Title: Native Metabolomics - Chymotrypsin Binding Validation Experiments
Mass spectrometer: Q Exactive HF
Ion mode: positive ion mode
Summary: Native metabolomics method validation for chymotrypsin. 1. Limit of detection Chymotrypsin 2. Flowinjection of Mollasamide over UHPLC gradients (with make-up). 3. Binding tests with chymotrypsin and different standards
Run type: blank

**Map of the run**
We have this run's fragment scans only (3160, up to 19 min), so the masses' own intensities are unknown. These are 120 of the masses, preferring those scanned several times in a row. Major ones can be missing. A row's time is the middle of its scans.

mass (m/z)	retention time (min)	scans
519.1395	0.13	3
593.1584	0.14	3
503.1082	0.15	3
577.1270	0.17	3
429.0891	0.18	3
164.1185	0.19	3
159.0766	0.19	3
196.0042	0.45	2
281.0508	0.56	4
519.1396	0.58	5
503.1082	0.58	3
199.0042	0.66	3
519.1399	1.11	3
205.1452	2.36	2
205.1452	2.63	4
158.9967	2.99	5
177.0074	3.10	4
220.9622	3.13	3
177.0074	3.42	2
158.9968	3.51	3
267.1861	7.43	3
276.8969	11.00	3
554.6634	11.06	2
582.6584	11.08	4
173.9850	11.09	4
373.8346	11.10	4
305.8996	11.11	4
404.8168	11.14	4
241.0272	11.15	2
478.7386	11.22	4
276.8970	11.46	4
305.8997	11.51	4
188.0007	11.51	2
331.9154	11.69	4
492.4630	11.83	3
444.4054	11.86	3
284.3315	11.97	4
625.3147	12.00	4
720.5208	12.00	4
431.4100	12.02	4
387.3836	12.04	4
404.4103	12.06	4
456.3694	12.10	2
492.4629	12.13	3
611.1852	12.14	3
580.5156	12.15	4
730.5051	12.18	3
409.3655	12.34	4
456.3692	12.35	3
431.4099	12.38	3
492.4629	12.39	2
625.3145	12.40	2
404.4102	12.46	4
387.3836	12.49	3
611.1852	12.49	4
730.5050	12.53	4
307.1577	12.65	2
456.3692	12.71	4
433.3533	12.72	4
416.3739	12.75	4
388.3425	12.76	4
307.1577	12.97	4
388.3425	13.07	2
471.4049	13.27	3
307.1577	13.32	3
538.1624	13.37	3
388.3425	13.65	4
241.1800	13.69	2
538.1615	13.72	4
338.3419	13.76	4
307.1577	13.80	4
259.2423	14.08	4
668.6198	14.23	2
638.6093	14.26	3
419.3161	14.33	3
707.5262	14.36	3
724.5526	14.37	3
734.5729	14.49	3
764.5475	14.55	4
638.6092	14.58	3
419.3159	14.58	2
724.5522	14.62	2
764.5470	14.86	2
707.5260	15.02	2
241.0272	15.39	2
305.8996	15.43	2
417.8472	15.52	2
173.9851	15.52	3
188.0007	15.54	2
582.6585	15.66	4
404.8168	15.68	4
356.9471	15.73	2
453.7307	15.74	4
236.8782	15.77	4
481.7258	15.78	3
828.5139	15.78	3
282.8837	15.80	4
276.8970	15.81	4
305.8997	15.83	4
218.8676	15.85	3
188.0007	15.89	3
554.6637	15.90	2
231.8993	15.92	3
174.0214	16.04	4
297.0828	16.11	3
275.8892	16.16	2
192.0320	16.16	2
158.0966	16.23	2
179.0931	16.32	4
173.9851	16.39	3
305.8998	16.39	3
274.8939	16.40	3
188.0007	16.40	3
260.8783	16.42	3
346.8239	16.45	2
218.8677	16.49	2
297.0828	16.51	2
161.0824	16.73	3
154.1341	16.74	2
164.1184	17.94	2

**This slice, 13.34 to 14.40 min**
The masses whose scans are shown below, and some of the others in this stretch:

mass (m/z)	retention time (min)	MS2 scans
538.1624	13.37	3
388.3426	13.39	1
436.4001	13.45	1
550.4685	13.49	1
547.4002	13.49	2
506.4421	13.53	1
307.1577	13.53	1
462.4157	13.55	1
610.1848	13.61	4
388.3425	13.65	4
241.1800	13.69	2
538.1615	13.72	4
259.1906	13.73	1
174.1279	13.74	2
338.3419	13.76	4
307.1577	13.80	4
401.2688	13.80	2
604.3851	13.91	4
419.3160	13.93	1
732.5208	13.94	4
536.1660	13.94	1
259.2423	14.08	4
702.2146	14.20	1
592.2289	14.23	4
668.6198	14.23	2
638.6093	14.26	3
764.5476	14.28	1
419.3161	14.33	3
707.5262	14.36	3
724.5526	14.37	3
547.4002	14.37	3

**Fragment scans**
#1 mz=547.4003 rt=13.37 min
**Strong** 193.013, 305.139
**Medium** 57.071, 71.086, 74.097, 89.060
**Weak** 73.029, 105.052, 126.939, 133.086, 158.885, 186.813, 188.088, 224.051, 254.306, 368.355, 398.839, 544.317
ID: Likely formula C33H54O6 ([M+H]+, ion C33H55O6+). Confidence 0.95.
Peak formulas, by exact mass: 305.139 C17H21O5+; 193.013 C9H5O5+; 73.029 C3H5O2+; 71.086 C5H11+; 57.071 C4H9+

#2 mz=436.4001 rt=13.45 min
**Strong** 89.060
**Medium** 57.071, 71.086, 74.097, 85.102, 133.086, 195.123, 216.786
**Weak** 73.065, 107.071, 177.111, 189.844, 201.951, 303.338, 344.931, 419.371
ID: [M+NH4]+ of C24H50O5; a weak lead is 2-[2-[2-(2-hexadecoxyethoxy)ethoxy]ethoxy]ethanol, CCCCCCCCCCCCCCCCOCCOCCOCCOCCO or something close to it. Confidence 0.61. Likely class: Organooxygen compounds.
Peak formulas, by exact mass: 195.123 C8H19O5+; 107.071 C4H11O3+; 85.102 C6H13+; 73.065 C4H9O+; 71.086 C5H11+; 57.071 C4H9+

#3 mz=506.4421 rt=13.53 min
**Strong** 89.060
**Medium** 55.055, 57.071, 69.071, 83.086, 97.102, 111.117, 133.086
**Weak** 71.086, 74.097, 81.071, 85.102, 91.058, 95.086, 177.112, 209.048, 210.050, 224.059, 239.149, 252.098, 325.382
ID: [M+NH4]+ of C28H56O6; a weak lead is CCCCCCCCC=CCCCCCCCCOCCOCCOCCOCCOCCO or something close to it. Confidence 0.60. Likely class: Organooxygen compounds.
Peak formulas, by exact mass: 239.149 C10H23O6+; 111.117 C8H15+; 97.102 C7H13+; 95.086 C7H11+; 85.102 C6H13+; 83.086 C6H11+; 81.071 C6H9+; 71.086 C5H11+; 69.071 C5H9+; 57.071 C4H9+; 55.055 C4H7+

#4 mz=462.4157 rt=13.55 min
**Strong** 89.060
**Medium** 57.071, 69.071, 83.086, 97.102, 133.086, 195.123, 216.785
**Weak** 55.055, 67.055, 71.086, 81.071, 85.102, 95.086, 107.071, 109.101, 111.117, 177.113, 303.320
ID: [M+NH4]+ of C26H52O5; a weak lead is 2-[2-[2-(2-octadec-9-enoxyethoxy)ethoxy]ethoxy]ethanol, CCCCCCCCC=CCCCCCCCCOCCOCCOCCOCCO or something close to it. Confidence 0.62.
Peak formulas, by exact mass: 195.123 C8H19O5+; 111.117 C8H15+; 109.101 C8H13+; 107.071 C4H11O3+; 97.102 C7H13+; 95.086 C7H11+; 85.102 C6H13+; 83.086 C6H11+; 81.071 C6H9+; 71.086 C5H11+; 69.071 C5H9+; 67.055 C5H7+; 57.071 C4H9+; 55.055 C4H7+

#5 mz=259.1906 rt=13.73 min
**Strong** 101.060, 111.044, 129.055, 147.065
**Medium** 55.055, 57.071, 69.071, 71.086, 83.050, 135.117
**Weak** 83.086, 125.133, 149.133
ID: [M+H]+ of C14H26O4; probably Mono(2-ethylhexyl) adipate, CCCCC(CC)COC(=O)CCCCC(=O)O or a near isomer. Confidence 0.82.
Peak formulas, by exact mass: 149.133 C11H17+; 147.065 C6H11O4+; 135.117 C10H15+; 129.055 C6H9O3+; 125.133 C9H17+; 111.044 C6H7O2+; 101.060 C5H9O2+; 83.086 C6H11+; 83.050 C5H7O+; 71.086 C5H11+; 69.071 C5H9+; 57.071 C4H9+; 55.055 C4H7+
Ranked candidates for C14H26O4 [M+H]+: Mono(2-ethylhexyl) adipate, CCCCC(CC)COC(=O)CCCCC(=O)O 0.40; Diisobutyl adipate, CC(C)COC(=O)CCCCC(=O)OCC(C)C 0.04; something else 0.56

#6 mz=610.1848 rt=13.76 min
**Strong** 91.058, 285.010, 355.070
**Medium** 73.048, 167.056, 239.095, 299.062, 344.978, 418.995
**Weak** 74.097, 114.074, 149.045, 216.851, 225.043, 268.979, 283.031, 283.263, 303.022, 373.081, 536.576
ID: Likely siloxane background ion. Confidence 0.95.

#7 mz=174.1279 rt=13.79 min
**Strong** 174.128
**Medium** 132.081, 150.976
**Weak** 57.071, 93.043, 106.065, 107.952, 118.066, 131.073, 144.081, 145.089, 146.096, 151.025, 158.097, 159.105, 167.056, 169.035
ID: [M+H]+ of C12H15N, probably 2,2,4-Trimethyl-1,2-dihydroquinoline, CC1=CC(C)(C)Nc2ccccc21. Confidence 0.83.
Peak formulas, by exact mass: 174.128 precursor; 159.105 C11H13N+•; 158.097 C11H12N+; 146.096 C10H12N+; 145.089 C10H11N+•; 144.081 C10H10N+; 132.081 C9H10N+; 118.066 C8H8N+; 106.065 C7H8N+; 57.071 C4H9+
Ranked candidates for C12H15N [M+H]+: 2,2,4-Trimethyl-1,2-dihydroquinoline, CC1=CC(C)(C)Nc2ccccc21 0.83; something else 0.17

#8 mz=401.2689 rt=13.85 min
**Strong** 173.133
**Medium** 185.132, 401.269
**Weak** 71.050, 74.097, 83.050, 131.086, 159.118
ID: Likely formula C25H36O4 ([M+H]+, ion C25H37O4+). Confidence 0.71.
Peak formulas, by exact mass: 401.269 precursor; 185.132 C14H17+; 173.133 C13H17+; 159.118 C12H15+; 131.086 C10H11+; 83.050 C5H7O+; 71.050 C4H7O+
Ranked candidates: CC(C)c1ccc2c(c1)CCC1C(C)(COC(=O)CCCC(=O)O)CCCC21C as [M+H]+ (in silico) 0.10; COC(=O)CCC(=O)OCC1(C)CCCC2(C)c3ccc(C(C)C)cc3CCC12 as [M+H]+ 0.05; Simvastatin, CCC(C)(C)C(=O)OC1CC(C)C=C2C=CC(C)C(CCC3CC(O)CC(=O)O3)C21 as [M+H-H2O]+ 0.04; something else 0.81

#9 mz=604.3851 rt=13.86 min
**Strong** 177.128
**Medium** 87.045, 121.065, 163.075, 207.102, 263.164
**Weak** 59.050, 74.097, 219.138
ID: [M+NH4]+ of C34H50O8, probably Cc1cc(CCC(=O)OCCOCCOCCOC(=O)CCc2cc(C)c(O)c(C(C)(C)C)c2)cc(C(C)(C)C)c1O. Confidence 0.71.
Peak formulas, by exact mass: 263.164 C16H23O3+ from *CCOC(=O)CCc1cc(C)c(O)c(C(C)(C)C)c1; 219.138 C14H19O2+ from *C(=O)CCc1cc(C)c(O)c(C(C)(C)C)c1; 207.102 C12H15O3+; 177.128 C12H17O+ from *Cc1cc(C)c(O)c(C(C)(C)C)c1; 163.075 C10H11O2+; 121.065 C8H9O+; 87.045 C4H7O2+; 59.050 C3H7O+
Ranked candidates for C34H50O8 [M+NH4]+: Cc1cc(CCC(=O)OCCOCCOCCOC(=O)CCc2cc(C)c(O)c(C(C)(C)C)c2)cc(C(C)(C)C)c1O 0.71; something else 0.29

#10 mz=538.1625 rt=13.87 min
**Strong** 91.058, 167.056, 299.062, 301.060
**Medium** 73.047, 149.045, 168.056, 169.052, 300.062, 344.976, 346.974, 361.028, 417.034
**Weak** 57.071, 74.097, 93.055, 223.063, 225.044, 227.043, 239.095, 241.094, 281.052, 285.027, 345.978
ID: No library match. No formula scored well.

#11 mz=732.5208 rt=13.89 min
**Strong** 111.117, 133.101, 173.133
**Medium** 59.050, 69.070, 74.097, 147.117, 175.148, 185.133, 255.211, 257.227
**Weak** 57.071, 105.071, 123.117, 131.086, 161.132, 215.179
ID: Ion formula probably C46H70NO6+. Confidence 0.80.
Peak formulas, by exact mass: 257.227 C19H29+; 255.211 C19H27+; 215.179 C16H23+; 185.133 C14H17+; 175.148 C13H19+; 173.133 C13H17+; 161.132 C12H17+; 147.117 C11H15+; 133.101 C10H13+; 131.086 C10H11+; 123.117 C9H15+; 111.117 C8H15+; 105.071 C8H9+; 69.070 C5H9+; 59.050 C3H7O+; 57.071 C4H9+

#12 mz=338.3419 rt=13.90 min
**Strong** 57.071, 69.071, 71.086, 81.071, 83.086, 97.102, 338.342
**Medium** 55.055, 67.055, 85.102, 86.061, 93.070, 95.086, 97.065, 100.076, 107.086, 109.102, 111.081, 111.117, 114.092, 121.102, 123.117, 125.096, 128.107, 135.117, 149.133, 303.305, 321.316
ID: Likely formula C22H43NO ([M+H]+, ion C22H44NO+). Confidence 0.94.
Peak formulas, by exact mass: 338.342 precursor; 321.316 C22H41O+; 303.305 C22H39+; 149.133 C11H17+; 135.117 C10H15+; 128.107 C7H14NO+; 125.096 C8H13O+; 123.117 C9H15+; 121.102 C9H13+; 114.092 C6H12NO+; 111.117 C8H15+; 111.081 C7H11O+; 109.102 C8H13+; 107.086 C8H11+; 100.076 C5H10NO+; 97.102 C7H13+; 97.065 C6H9O+; 95.086 C7H11+; 93.070 C7H9+; 86.061 C4H8NO+; 85.102 C6H13+; 83.086 C6H11+; 81.071 C6H9+; 71.086 C5H11+; 69.071 C5H9+; 67.055 C5H7+; 57.071 C4H9+; 55.055 C4H7+

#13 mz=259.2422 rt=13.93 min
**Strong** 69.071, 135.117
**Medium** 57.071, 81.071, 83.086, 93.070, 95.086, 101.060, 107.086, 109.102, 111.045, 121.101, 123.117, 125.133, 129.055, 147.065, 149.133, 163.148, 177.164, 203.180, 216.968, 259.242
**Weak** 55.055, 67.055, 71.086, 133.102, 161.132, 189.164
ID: Ion formula probably C19H31+. Confidence 0.78.
Peak formulas, by exact mass: 259.242 precursor; 203.180 C15H23+; 189.164 C14H21+; 177.164 C13H21+; 163.148 C12H19+; 161.132 C12H17+; 149.133 C11H17+; 135.117 C10H15+; 133.102 C10H13+; 125.133 C9H17+; 123.117 C9H15+; 121.101 C9H13+; 109.102 C8H13+; 107.086 C8H11+; 95.086 C7H11+; 93.070 C7H9+; 83.086 C6H11+; 81.071 C6H9+; 71.086 C5H11+; 69.071 C5H9+; 67.055 C5H7+; 57.071 C4H9+; 55.055 C4H7+

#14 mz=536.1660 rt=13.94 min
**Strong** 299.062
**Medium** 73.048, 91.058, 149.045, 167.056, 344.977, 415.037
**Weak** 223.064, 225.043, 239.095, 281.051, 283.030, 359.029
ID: Likely siloxane background ion. Confidence 0.95.

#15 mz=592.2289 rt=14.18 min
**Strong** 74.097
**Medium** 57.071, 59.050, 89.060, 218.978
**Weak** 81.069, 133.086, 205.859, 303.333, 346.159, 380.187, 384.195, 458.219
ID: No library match. No formula scored well.

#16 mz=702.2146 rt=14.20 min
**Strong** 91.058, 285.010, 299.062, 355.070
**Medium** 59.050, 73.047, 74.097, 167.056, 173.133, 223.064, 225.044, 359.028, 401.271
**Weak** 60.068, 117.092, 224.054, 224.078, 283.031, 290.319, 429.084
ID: Likely siloxane background ion. Confidence 0.95.

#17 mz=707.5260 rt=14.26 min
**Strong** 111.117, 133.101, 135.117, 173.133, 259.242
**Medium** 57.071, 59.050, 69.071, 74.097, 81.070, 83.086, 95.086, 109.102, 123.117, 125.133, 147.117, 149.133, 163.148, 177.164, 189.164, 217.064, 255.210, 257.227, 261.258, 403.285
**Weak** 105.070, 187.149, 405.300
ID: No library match. No formula scored well.

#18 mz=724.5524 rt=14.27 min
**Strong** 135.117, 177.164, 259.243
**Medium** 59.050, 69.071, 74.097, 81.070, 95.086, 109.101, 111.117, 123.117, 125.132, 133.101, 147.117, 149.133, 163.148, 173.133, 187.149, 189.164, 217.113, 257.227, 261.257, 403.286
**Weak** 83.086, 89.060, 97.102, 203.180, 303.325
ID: Ion formula probably C45H74NO6+. Confidence 0.70.
Peak formulas, by exact mass: 403.286 C25H39O4+; 261.257 C19H33+; 259.243 C19H31+; 257.227 C19H29+; 203.180 C15H23+; 189.164 C14H21+; 187.149 C14H19+; 177.164 C13H21+; 173.133 C13H17+; 163.148 C12H19+; 149.133 C11H17+; 147.117 C11H15+; 135.117 C10H15+; 133.101 C10H13+; 125.132 C9H17+; 123.117 C9H15+; 111.117 C8H15+; 109.101 C8H13+; 97.102 C7H13+; 95.086 C7H11+; 83.086 C6H11+; 81.070 C6H9+; 69.071 C5H9+; 59.050 C3H7O+

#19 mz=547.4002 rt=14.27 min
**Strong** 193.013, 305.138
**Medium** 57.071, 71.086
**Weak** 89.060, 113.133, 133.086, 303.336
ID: Likely formula C33H54O6 ([M+H]+, ion C33H55O6+). Confidence 0.98. Likely class: Benzene and substituted derivatives.
Peak formulas, by exact mass: 305.138 C17H21O5+; 193.013 C9H5O5+; 113.133 C8H17+; 71.086 C5H11+; 57.071 C4H9+

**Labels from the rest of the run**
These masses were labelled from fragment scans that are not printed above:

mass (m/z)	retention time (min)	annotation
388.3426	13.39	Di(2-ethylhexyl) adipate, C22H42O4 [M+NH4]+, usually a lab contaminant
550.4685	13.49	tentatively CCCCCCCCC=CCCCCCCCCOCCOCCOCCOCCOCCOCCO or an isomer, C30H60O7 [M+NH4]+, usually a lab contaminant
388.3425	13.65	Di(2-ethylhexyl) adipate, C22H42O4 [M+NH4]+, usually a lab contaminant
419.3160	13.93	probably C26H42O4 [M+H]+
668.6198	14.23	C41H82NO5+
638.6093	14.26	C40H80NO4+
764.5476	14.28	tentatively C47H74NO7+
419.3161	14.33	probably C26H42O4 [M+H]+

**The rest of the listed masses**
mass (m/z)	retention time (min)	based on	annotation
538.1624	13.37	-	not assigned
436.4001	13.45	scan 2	tentatively 2-[2-[2-(2-hexadecoxyethoxy)ethoxy]ethoxy]ethanol or an isomer, C24H50O5 [M+NH4]+, usually a lab contaminant
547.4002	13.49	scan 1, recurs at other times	probably C33H54O6 [M+H]+ (perhaps background, or a peak's tail)
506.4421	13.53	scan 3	tentatively CCCCCCCCC=CCCCCCCCCOCCOCCOCCOCCOCCO or an isomer, C28H56O6 [M+NH4]+, usually a lab contaminant
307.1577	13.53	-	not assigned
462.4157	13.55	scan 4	tentatively 2-[2-[2-(2-octadec-9-enoxyethoxy)ethoxy]ethoxy]ethanol or an isomer, C26H52O5 [M+NH4]+, usually a lab contaminant
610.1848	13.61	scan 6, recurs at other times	probably a siloxane background ion (perhaps background, or a peak's tail)
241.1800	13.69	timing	probably [M+H-H2O]+ of the molecule that gives 259.1906 (likely Mono(2-ethylhexyl) adipate or an isomer), usually a lab contaminant
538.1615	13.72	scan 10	not assigned
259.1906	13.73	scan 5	likely Mono(2-ethylhexyl) adipate or an isomer, C14H26O4 [M+H]+, usually a lab contaminant
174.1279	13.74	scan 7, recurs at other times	likely 2,2,4-Trimethyl-1,2-dihydroquinoline, C12H15N [M+H]+, usually a lab contaminant (perhaps background, or a peak's tail)
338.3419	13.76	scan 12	probably C22H43NO [M+H]+
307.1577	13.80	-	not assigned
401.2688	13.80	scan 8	probably C25H36O4 [M+H]+
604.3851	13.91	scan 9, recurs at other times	likely Cc1cc(CCC(=O)OCCOCCOCCOC(=O)CCc2cc(C)c(O)c(C(C)(C)C)c2)cc(C(C)(C)C)c1O, C34H50O8 [M+NH4]+, usually a lab contaminant (perhaps background, or a peak's tail)
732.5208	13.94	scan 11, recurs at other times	tentatively C46H70NO6+ (perhaps background, or a peak's tail)
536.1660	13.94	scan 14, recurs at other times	probably a siloxane background ion (perhaps background, or a peak's tail)
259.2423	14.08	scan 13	tentatively C19H31+
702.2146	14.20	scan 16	probably a siloxane background ion
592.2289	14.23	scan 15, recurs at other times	not assigned (perhaps background, or a peak's tail)
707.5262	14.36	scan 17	not assigned
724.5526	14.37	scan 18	tentatively C45H74NO6+
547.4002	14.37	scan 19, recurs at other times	probably C33H54O6 [M+H]+ (perhaps background, or a peak's tail)

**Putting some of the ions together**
- At 13.73 min, 2 masses probably come from one molecule, likely Mono(2-ethylhexyl) adipate or an isomer (C14H26O4), usually a lab contaminant: 259.1906 [M+H]+ and 241.1800 [M+H-H2O]+.